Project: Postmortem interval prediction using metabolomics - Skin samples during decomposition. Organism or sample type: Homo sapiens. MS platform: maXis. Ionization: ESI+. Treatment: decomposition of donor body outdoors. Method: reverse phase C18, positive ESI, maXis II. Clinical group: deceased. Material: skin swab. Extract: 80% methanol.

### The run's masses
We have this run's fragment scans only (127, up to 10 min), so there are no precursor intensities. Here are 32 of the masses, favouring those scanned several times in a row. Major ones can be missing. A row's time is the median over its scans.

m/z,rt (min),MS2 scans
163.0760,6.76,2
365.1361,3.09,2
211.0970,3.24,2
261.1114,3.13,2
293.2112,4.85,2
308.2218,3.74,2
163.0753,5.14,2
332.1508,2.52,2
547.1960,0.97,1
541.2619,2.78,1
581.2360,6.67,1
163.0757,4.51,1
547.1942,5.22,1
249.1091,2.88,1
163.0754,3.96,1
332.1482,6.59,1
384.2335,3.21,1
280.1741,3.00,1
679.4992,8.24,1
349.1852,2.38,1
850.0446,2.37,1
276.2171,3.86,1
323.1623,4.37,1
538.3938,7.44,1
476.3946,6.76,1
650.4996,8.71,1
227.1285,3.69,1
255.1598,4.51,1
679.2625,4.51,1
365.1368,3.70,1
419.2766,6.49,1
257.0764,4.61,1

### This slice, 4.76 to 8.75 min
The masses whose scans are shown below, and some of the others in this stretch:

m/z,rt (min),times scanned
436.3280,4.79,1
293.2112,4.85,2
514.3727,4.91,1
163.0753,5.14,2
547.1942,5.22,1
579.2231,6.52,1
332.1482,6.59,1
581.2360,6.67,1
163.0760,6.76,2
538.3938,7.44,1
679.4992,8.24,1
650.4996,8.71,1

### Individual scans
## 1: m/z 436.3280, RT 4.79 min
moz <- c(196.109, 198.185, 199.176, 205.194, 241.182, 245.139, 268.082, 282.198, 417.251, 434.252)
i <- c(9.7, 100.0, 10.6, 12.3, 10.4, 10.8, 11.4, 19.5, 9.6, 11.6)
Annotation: C22H46NO7+; most likely C22H45NO7 as [M+H]+. No structure assigned. A better scan would help confirm this.
Structure candidates for C22H45NO7 [M+H]+, most likely first:
CCCCCCCCCC(=O)NCCOCCOCCOCCOCCOCCO (in silico) (18%)
none of these (82%)
Peaks:
205.194 C15H25+
198.185 C12H24NO+

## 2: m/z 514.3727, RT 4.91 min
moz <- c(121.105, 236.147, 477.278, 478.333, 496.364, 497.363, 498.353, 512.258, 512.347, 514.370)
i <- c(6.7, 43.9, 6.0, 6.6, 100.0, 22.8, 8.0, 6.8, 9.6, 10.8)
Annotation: Best ion formula, uncertain: C28H52NO7+.
Peaks:
514.370 C28H52NO7+ (precursor)
496.364 C28H50NO6+ loss of H2O

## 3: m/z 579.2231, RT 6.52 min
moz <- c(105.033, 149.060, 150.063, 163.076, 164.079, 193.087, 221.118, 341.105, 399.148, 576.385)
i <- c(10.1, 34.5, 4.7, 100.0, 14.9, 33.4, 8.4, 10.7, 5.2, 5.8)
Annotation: C32H35O10+; most likely C32H34O10 as [M+H]+. No structure assigned.
Peaks:
399.148 C22H23O7+
341.105 C19H17O6+
221.118 C13H17O3+
193.087 C11H13O3+
163.076 C10H11O2+
149.060 C9H9O2+
105.033 C7H5O+

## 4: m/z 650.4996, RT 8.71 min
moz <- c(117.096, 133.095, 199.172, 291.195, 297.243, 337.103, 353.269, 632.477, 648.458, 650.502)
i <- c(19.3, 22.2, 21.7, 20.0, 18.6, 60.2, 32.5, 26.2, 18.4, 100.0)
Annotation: No confident match or formula.

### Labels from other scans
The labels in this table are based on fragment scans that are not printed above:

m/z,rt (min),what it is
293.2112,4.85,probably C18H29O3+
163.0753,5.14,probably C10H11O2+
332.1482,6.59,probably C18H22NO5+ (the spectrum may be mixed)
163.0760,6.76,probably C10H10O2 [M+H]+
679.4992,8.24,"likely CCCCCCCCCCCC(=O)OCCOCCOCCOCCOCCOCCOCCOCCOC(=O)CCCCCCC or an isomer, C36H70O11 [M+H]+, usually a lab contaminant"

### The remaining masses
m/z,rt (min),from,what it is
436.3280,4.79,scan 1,probably C22H45NO7 [M+H]+
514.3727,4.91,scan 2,tentatively C28H52NO7+
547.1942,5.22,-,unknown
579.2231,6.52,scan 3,probably C32H34O10 [M+H]+
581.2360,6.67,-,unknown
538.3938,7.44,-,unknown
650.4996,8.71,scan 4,unknown